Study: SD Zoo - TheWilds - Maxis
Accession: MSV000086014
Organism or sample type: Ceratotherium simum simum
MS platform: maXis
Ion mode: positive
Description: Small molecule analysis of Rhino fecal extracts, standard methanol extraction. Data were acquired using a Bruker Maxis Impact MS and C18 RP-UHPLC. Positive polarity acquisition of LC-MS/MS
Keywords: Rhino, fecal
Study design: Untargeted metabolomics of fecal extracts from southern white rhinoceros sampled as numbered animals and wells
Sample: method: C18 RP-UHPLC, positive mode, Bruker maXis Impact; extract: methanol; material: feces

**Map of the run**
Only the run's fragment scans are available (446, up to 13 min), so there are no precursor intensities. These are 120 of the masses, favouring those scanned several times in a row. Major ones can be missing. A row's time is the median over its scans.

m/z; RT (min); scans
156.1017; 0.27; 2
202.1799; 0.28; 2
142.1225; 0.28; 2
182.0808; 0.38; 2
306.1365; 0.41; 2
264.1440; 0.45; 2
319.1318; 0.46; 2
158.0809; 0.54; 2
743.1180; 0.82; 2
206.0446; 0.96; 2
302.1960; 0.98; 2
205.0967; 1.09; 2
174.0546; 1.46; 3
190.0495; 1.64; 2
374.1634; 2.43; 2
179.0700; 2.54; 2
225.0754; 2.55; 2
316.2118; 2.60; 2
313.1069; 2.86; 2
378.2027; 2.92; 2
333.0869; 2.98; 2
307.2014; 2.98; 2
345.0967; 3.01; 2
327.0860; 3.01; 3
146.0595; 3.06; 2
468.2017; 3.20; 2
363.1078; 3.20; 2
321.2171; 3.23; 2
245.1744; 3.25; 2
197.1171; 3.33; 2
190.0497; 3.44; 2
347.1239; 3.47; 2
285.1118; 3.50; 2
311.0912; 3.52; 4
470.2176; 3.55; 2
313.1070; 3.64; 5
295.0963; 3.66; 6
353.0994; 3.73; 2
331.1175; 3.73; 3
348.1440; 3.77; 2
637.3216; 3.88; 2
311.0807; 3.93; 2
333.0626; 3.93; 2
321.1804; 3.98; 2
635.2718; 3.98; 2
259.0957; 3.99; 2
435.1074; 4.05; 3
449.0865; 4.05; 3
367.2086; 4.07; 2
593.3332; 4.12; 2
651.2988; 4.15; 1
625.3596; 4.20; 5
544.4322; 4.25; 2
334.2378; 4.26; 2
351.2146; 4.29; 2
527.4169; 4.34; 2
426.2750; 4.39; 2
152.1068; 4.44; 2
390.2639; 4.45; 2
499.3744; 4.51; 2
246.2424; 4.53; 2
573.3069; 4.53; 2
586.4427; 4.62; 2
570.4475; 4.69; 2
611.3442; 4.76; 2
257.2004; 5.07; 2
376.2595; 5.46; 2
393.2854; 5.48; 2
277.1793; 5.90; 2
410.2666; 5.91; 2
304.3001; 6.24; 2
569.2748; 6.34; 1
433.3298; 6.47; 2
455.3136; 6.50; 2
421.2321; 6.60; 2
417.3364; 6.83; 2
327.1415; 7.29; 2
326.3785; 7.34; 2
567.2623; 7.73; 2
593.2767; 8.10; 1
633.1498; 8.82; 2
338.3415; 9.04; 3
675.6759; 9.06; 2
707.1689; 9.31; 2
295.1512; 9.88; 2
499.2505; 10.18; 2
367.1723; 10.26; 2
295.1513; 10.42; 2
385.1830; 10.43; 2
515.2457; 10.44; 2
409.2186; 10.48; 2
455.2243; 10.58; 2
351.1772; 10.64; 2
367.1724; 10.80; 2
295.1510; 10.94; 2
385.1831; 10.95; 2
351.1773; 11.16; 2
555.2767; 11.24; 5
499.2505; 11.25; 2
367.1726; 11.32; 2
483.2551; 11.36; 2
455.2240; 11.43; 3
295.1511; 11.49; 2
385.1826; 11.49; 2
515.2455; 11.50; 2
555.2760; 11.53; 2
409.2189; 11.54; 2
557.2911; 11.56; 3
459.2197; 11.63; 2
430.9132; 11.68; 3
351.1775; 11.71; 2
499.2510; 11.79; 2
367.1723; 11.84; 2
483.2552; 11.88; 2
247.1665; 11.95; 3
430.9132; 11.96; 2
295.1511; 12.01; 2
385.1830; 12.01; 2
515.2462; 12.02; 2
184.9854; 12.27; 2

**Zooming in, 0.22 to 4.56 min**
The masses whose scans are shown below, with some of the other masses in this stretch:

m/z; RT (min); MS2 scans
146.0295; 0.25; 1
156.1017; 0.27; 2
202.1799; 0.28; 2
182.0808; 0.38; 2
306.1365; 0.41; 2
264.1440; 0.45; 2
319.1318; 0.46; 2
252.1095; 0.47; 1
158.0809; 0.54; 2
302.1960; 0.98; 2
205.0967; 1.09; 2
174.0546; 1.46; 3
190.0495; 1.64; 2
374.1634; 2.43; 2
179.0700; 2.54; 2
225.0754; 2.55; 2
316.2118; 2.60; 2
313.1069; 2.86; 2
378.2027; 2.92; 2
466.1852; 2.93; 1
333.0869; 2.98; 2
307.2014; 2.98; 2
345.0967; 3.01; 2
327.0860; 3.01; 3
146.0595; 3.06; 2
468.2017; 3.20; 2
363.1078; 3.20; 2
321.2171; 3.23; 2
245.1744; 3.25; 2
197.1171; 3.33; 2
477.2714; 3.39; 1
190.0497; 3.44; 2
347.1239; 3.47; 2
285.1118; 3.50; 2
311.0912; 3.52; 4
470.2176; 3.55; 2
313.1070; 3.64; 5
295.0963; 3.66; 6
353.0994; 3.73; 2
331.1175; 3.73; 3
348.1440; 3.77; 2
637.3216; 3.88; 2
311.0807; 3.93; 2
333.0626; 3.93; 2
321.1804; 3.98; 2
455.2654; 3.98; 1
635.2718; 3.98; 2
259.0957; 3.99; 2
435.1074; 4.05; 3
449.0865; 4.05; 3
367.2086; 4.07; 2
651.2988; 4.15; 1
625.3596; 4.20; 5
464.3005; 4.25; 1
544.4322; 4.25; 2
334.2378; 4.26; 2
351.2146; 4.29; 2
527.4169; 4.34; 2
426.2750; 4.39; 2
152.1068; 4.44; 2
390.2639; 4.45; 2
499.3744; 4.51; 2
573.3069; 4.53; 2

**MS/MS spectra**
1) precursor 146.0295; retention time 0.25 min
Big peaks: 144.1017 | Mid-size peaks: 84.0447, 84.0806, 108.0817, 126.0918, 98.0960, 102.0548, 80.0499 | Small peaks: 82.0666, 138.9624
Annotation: No annotation.

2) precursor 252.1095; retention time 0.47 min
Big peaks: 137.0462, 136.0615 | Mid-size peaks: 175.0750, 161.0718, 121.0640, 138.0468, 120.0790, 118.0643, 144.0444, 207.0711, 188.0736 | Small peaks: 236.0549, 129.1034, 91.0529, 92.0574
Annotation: [M+H]+ of C10H13N5O3; a weak lead is Deoxyadenosine, Nc1ncnc2c1ncn2C1CC(O)C(CO)O1 or something close to it. This scan alone may not settle the call. (p = 0.67).
Peaks:
  118.0643 = C8H8N+
  136.0615 = C5H6N5+
  137.0462 = C5H5N4O+
  161.0718 = C9H9N2O+
Candidates for C10H13N5O3 [M+H]+, with the chance of each:
  0.49 Deoxyadenosine, Nc1ncnc2c1ncn2C1CC(O)C(CO)O1
  0.09 cordycepin, Nc1ncnc2c1ncn2C1OC(CO)CC1O
  0.06 5'-deoxyadenosine, CC1OC(n2cnc3c(N)ncnc32)C(O)C1O
  0.36 other

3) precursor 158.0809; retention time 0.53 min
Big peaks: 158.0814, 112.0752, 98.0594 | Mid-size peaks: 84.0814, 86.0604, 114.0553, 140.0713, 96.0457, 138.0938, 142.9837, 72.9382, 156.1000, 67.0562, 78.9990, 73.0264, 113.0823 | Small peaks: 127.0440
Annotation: Ion C7H12NO3+, likely [M+H]+ of C7H11NO3; structure open. (p = 0.88).
Peaks:
  84.0814 = C5H10N+
  86.0604 = C4H8NO+
  98.0594 = C5H8NO+
  112.0752 = C6H10NO+
  114.0553 = C5H8NO2+
  140.0713 = C7H10NO2+
  158.0814 = precursor
Candidates for C7H13NO4 [M+H-H2O]+, with the chance of each:
  0.19 2-aminoheptanedioic acid, NC(CCCCC(=O)O)C(=O)O
  0.81 other

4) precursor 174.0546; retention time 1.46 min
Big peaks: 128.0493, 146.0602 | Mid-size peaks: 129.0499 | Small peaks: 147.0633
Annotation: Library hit: 2-quinolinecarboxylic acid; C10H7NO2; [M+H]+; c1cc2ccccc2nc1C(=O)O. Belongs to Quinolines and derivatives.
Peaks:
  128.0493 = C9H6N+
  146.0602 = C9H8NO+

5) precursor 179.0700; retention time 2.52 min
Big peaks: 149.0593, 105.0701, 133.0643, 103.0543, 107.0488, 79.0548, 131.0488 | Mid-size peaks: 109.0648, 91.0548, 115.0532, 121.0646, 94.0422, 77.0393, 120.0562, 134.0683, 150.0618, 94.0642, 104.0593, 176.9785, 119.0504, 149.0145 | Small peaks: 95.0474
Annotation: Composition C10H11O3+; not identified further. (p = 1.00).
Peaks:
  77.0393 = C6H5+
  79.0548 = C6H7+
  91.0548 = C7H7+
  94.0422 = C6H6O+•
  103.0543 = C8H7+
  105.0701 = C8H9+
  107.0488 = C7H7O+
  109.0648 = C7H9O+
  115.0532 = C9H7+
  121.0646 = C8H9O+
  131.0488 = C9H7O+
  133.0643 = C9H9O+
  149.0593 = C9H9O2+

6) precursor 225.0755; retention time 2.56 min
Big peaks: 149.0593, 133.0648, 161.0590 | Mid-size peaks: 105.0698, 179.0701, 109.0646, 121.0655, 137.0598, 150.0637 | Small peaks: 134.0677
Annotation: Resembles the [M+H]+ spectrum of 4-Hydroxyphenyllactic acid (CC(O)(C(=O)O)c1ccc(O)cc1, m/z 183.0652); the precursor differs by +C2H2O. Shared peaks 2, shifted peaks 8. That gives C11H12O5 ([M+H]+). The link is tentative.
Peaks:
  133.0648 = C9H9O+
  137.0598 = C8H9O2+
  149.0593 = C9H9O2+
  161.0590 = C10H9O2+
  179.0701 = C10H11O3+

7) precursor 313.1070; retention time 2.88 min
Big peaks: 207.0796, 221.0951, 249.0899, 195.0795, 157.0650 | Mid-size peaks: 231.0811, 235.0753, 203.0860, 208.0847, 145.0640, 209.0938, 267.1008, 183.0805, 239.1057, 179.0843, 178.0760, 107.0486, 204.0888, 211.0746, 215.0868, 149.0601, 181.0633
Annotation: Composition C18H17O5+; not identified further. (p = 1.00).
Peaks:
  107.0486 = C7H7O+
  145.0640 = C10H9O+
  149.0601 = C9H9O2+
  157.0650 = C11H9O+
  183.0805 = C13H11O+
  195.0795 = C14H11O+
  203.0860 = C16H11+
  207.0796 = C15H11O+
  211.0746 = C14H11O2+
  221.0951 = C16H13O+
  231.0811 = C17H11O+
  235.0753 = C16H11O2+
  239.1057 = C16H15O2+
  249.0899 = C17H13O2+
  267.1008 = C17H15O3+

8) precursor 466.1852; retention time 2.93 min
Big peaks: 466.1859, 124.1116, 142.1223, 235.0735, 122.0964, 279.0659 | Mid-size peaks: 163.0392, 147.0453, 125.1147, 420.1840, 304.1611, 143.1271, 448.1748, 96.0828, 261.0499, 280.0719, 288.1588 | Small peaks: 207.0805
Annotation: Fragments with one fitting formula: 124.1116 C8H14N+, 122.0964 C8H12N+. Ranked ion formulas (unconfirmed): C18H32N3O9S+ 0.19.

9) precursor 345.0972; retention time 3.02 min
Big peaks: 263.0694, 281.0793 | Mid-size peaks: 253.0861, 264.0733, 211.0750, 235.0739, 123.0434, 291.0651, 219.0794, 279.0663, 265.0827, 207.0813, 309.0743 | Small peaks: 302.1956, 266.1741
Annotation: Ion C18H17O7+, likely [M+H]+ of C18H16O7; structure open. (p = 0.97).
Peaks:
  211.0750 = C14H11O2+
  219.0794 = C16H11O+
  253.0861 = C16H13O3+
  263.0694 = C17H11O3+
  279.0663 = C17H11O4+
  281.0793 = C17H13O4+
  291.0651 = C18H11O4+
  309.0743 = C18H13O5+

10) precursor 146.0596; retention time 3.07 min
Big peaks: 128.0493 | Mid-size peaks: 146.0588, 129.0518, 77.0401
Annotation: Composition C9H8NO+; not identified further. (p = 1.00).
Peaks:
  128.0493 = C9H6N+
  146.0588 = precursor

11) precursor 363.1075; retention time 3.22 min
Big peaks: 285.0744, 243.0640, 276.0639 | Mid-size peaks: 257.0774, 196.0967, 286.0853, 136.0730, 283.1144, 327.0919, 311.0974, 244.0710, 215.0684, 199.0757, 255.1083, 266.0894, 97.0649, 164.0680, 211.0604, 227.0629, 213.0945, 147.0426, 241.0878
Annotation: Composition C18H19O8+; not identified further. (p = 0.95).
Peaks:
  97.0649 = C6H9O+
  199.0757 = C13H11O2+
  211.0604 = C10H11O5+
  243.0640 = C14H11O4+
  276.0639 = C14H12O6+•
  285.0744 = C16H13O5+

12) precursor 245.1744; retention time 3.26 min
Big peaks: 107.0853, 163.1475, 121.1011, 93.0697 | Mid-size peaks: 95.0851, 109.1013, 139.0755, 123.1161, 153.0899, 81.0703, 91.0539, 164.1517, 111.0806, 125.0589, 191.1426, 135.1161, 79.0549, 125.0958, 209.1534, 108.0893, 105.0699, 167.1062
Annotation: Ion C13H25O4+, likely [M+H]+ of C13H24O4; structure open. (p = 0.95). Class: Prenol lipids.
Peaks:
  79.0549 = C6H7+
  81.0703 = C6H9+
  91.0539 = C7H7+
  93.0697 = C7H9+
  95.0851 = C7H11+
  105.0699 = C8H9+
  107.0853 = C8H11+
  109.1013 = C8H13+
  111.0806 = C7H11O+
  121.1011 = C9H13+
  123.1161 = C9H15+
  125.0589 = C7H9O2+
  125.0958 = C8H13O+
  135.1161 = C10H15+
  163.1475 = C12H19+
  167.1062 = C10H15O2+
  191.1426 = C13H19O+
  209.1534 = C13H21O2+

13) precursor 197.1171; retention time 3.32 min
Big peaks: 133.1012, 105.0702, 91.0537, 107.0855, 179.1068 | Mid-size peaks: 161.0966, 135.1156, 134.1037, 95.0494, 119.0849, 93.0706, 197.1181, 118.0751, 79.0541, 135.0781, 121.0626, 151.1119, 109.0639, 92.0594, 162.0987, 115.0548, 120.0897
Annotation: [M+H]+ of Loliolide (C11H16O3); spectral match. C12(C)CC(O)CC(C)(C)C1=CC(=O)O2. Belongs to Benzofurans.
Peaks:
  79.0541 = C6H7+
  91.0537 = C7H7+
  93.0706 = C7H9+
  95.0494 = C6H7O+
  105.0702 = C8H9+
  107.0855 = C8H11+
  109.0639 = C7H9O+
  115.0548 = C9H7+
  119.0849 = C9H11+
  133.1012 = C10H13+
  151.1119 = C10H15O+
  161.0966 = C11H13O+
  179.1068 = C11H15O2+
  197.1181 = precursor

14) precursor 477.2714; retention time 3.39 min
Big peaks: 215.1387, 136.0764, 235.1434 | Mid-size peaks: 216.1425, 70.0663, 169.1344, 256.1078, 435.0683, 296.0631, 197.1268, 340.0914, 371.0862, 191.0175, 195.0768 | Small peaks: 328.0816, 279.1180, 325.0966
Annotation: Ion formula probably C24H37N4O6+. (p = 0.82).
Peaks:
  136.0764 = C8H10NO+
  195.0768 = C9H11N2O3+
  215.1387 = C10H19N2O3+
  235.1434 = C13H19N2O2+
  256.1078 = C14H14N3O2+
Candidates for C24H36N4O6 [M+H]+, with the chance of each:
  0.09 CC(C)C(NC(=O)C1CCCN1C(=O)C(NC(=O)C(N)Cc1ccc(O)cc1)C(C)C)C(=O)O (in silico)
  0.04 CC(C)C(N)C(=O)NC(Cc1ccc(O)cc1)C(=O)N1CCCC1C(=O)NC(C(=O)O)C(C)C (in silico)
  0.03 CCCC(NC(=O)C1CCCN1C(=O)C(Cc1ccc(O)cc1)NC(=O)C(N)C(C)C)C(=O)O (in silico)
  0.84 other

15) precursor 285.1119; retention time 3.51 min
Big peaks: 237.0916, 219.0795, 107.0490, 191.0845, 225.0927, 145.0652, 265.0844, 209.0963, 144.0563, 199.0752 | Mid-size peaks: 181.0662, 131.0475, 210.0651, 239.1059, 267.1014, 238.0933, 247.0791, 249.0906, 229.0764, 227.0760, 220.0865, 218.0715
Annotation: Composition C17H17O4+; not identified further. (p = 0.92).
Peaks:
  107.0490 = C7H7O+
  144.0563 = C10H8O+•
  145.0652 = C10H9O+
  191.0845 = C15H11+
  199.0752 = C13H11O2+
  209.0963 = C15H13O+
  218.0715 = C16H10O+•
  219.0795 = C16H11O+
  237.0916 = C16H13O2+
  239.1059 = C16H15O2+
  249.0906 = C17H13O2+
  267.1014 = C17H15O3+
Candidates for C17H16O4 [M+H]+, with the chance of each:
  0.10 OCC1OC(c2ccc(O)cc2)C=C1c1ccc(O)cc1
  0.04 4-[(4-hydroxyphenyl)-bis(oxiran-2-yl)methyl]phenol, Oc1ccc(C(c2ccc(O)cc2)(C2CO2)C2CO2)cc1
  0.86 other

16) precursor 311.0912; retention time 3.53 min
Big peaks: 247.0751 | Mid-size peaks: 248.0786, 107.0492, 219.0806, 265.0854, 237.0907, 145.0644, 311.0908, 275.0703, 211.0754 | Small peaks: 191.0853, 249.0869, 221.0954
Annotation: Composition C18H15O5+; not identified further. (p = 1.00).
Peaks:
  107.0492 = C7H7O+
  145.0644 = C10H9O+
  191.0853 = C15H11+
  211.0754 = C14H11O2+
  219.0806 = C16H11O+
  221.0954 = C16H13O+
  237.0907 = C16H13O2+
  247.0751 = C17H11O2+
  265.0854 = C17H13O3+
  275.0703 = C18H11O3+
  311.0908 = precursor

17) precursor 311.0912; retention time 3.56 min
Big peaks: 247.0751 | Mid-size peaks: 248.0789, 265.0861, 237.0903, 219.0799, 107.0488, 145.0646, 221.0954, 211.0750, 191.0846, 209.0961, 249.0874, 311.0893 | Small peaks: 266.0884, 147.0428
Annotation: Composition C18H15O5+; not identified further. (p = 1.00).
Peaks:
  107.0488 = C7H7O+
  145.0646 = C10H9O+
  191.0846 = C15H11+
  209.0961 = C15H13O+
  211.0750 = C14H11O2+
  219.0799 = C16H11O+
  221.0954 = C16H13O+
  237.0903 = C16H13O2+
  247.0751 = C17H11O2+
  265.0861 = C17H13O3+
  311.0893 = precursor

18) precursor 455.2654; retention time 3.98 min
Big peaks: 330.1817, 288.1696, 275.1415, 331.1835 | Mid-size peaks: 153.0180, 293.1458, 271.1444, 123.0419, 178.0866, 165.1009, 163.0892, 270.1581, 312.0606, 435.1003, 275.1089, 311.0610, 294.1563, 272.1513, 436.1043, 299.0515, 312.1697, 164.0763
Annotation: Ion formula probably C25H35N4O4+. This scan alone may not settle the call. (p = 0.88).
Peaks:
  153.0180 = C7H5O4+
  178.0866 = C10H12NO2+
  270.1581 = C13H22N2O4+•
  271.1444 = C16H19N2O2+
  288.1696 = C16H22N3O2+
  312.1697 = C18H22N3O2+
  330.1817 = C18H24N3O3+

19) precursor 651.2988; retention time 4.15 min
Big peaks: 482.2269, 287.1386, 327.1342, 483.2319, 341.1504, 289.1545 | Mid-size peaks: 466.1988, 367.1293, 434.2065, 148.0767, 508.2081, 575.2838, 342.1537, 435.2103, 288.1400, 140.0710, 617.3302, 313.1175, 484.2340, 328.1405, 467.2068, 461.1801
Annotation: Ion C34H43N4O9+, likely [M+H]+ of C34H42N4O9; structure open. (p = 0.77).
Peaks:
  140.0710 = C7H10NO2+
  287.1386 = C16H19N2O3+
  289.1545 = C16H21N2O3+
  313.1175 = C17H17N2O4+
  327.1342 = C18H19N2O4+
  341.1504 = C19H21N2O4+
  367.1293 = C20H19N2O5+
  434.2065 = C25H28N3O4+
  467.2068 = C27H31O7+
  482.2269 = C26H32N3O6+
  508.2081 = C27H30N3O7+

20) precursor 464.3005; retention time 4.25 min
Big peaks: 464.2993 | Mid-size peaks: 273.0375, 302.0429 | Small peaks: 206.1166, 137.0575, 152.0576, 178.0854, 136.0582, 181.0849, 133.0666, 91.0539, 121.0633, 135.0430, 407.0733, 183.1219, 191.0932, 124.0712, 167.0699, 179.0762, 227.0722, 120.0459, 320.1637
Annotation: Fragments with one fitting formula: 91.0539 C7H7+.

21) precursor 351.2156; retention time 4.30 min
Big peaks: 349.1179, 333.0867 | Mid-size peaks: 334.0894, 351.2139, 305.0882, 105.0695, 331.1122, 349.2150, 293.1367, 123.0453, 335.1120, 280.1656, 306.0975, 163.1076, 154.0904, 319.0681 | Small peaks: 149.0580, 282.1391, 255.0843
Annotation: Fragments with one fitting formula: 163.1076 C6H15N2O3+, 105.0695 C8H9+.

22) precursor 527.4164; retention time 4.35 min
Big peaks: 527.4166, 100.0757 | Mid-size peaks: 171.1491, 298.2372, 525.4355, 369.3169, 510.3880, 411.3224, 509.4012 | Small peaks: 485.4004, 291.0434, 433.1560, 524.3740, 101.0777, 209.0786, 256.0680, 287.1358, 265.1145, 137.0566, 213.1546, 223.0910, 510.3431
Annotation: Ion C28H55N4O5+, likely [M+H]+ of C28H54N4O5; structure open. This scan alone may not settle the call. (p = 0.90).
Peaks:
  100.0757 = C5H10NO+
  171.1491 = C9H19N2O+
  209.0786 = C9H11N3O3+•
  287.1358 = C11H19N4O5+
  298.2372 = C17H32NO3+
  411.3224 = C23H43N2O4+
  510.3880 = C28H52N3O5+
  527.4166 = precursor

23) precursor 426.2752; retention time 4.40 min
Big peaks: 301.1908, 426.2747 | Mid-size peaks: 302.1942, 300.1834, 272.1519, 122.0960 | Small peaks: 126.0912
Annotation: Ion formula probably C25H36N3O3+. (p = 0.69).
Peaks:
  122.0960 = C8H12N+
  126.0912 = C7H12NO+
  272.1519 = C16H20N2O2+•
  300.1834 = C18H24N2O2+•
  301.1908 = C18H25N2O2+
  426.2747 = precursor

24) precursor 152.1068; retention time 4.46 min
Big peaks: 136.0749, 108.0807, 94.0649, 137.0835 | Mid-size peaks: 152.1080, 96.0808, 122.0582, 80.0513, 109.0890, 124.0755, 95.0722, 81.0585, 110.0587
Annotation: Ion C9H14NO+, likely [M+H]+ of C9H13NO; structure open. (p = 0.87). Class: Pyridines and derivatives.
Peaks:
  94.0649 = C6H8N+
  96.0808 = C6H10N+
  108.0807 = C7H10N+
  124.0755 = C7H10NO+
  136.0749 = C8H10NO+
  137.0835 = C8H11NO+•
  152.1080 = precursor

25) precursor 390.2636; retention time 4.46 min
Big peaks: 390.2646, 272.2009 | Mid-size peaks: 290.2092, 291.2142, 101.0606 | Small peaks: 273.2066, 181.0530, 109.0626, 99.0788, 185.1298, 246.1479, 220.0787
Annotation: Ion formula probably C23H36NO4+. This scan alone may not settle the call. (p = 0.87).
Peaks:
  101.0606 = C5H9O2+
  246.1479 = C15H20NO2+
  272.2009 = C18H26NO+
  390.2646 = precursor

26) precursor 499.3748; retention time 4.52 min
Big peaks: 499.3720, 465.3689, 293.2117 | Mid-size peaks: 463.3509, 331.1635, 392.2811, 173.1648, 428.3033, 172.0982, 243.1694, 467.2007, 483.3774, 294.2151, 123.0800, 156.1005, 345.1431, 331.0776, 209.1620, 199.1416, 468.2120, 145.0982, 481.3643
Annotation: Ion formula probably C27H51N2O6+. This scan alone may not settle the call.

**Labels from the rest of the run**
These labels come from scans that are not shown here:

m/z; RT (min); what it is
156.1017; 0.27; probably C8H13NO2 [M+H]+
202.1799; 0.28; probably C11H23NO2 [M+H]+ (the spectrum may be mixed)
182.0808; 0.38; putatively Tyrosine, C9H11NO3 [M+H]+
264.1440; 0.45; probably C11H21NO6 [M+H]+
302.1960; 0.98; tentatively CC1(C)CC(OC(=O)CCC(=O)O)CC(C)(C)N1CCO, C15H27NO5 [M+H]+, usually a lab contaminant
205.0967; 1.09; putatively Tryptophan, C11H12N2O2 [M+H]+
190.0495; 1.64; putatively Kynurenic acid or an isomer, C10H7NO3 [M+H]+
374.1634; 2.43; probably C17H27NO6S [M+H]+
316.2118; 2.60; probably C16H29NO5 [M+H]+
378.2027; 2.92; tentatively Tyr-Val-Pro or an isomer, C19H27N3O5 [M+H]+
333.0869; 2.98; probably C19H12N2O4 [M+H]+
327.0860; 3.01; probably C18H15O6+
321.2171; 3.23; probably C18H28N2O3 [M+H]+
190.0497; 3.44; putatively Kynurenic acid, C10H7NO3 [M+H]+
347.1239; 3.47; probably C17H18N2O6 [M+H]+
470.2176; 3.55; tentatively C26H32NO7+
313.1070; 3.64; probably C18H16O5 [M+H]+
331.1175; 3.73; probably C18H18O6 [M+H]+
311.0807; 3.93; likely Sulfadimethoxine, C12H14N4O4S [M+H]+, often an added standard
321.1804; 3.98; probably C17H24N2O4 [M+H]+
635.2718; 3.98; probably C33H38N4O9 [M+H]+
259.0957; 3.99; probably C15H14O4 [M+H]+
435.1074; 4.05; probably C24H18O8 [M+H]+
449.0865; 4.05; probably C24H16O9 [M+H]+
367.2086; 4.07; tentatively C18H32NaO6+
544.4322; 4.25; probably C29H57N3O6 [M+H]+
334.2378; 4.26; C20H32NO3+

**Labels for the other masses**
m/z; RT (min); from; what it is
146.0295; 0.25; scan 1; no label
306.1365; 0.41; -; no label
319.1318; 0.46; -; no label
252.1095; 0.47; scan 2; tentatively Deoxyadenosine or an isomer, C10H13N5O3 [M+H]+
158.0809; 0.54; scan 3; probably C7H11NO3 [M+H]+
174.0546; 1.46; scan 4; putatively 2-quinolinecarboxylic acid, C10H7NO2 [M+H]+
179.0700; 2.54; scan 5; C10H11O3+
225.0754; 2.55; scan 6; probably C11H12O5 [M+H]+
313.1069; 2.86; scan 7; C18H17O5+
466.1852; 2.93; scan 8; no label
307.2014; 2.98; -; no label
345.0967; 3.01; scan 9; probably C18H16O7 [M+H]+
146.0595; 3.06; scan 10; C9H8NO+
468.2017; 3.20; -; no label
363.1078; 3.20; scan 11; C18H19O8+
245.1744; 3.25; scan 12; probably C13H24O4 [M+H]+
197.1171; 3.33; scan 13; putatively Loliolide, C11H16O3 [M+H]+
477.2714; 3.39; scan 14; tentatively C24H37N4O6+
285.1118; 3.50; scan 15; C17H17O4+
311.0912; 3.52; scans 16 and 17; C18H15O5+
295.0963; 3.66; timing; probably [M+H-2H2O]+ of the molecule that gives 331.1175 (C18H18O6)
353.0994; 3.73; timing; probably [M+Na]+ of the molecule that gives 331.1175 (C18H18O6)
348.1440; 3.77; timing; probably [M+NH4]+ of the molecule that gives 331.1175 (C18H18O6)
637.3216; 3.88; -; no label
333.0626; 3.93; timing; probably [M+Na]+ of the molecule that gives 311.0807 (likely Sulfadimethoxine), often an added standard
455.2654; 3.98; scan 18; tentatively C25H35N4O4+
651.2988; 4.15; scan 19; probably C34H42N4O9 [M+H]+
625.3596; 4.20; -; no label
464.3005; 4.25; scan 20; no label
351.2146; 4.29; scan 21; no label
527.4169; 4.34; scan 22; probably C28H54N4O5 [M+H]+
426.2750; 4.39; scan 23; tentatively C25H36N3O3+
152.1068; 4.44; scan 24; probably C9H13NO [M+H]+
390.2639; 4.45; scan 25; tentatively C23H36NO4+
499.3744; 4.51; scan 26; tentatively C27H51N2O6+
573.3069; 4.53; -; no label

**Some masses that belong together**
- At 3.73 min, 4 masses probably come from one molecule, C18H18O6: 331.1175 [M+H]+, 353.0994 [M+Na]+, 348.1440 [M+NH4]+ and 295.0963 [M+H-2H2O]+.
- At 3.93 min, 2 masses probably come from one molecule, likely Sulfadimethoxine (C12H14N4O4S), often an added standard: 311.0807 [M+H]+ and 333.0626 [M+Na]+.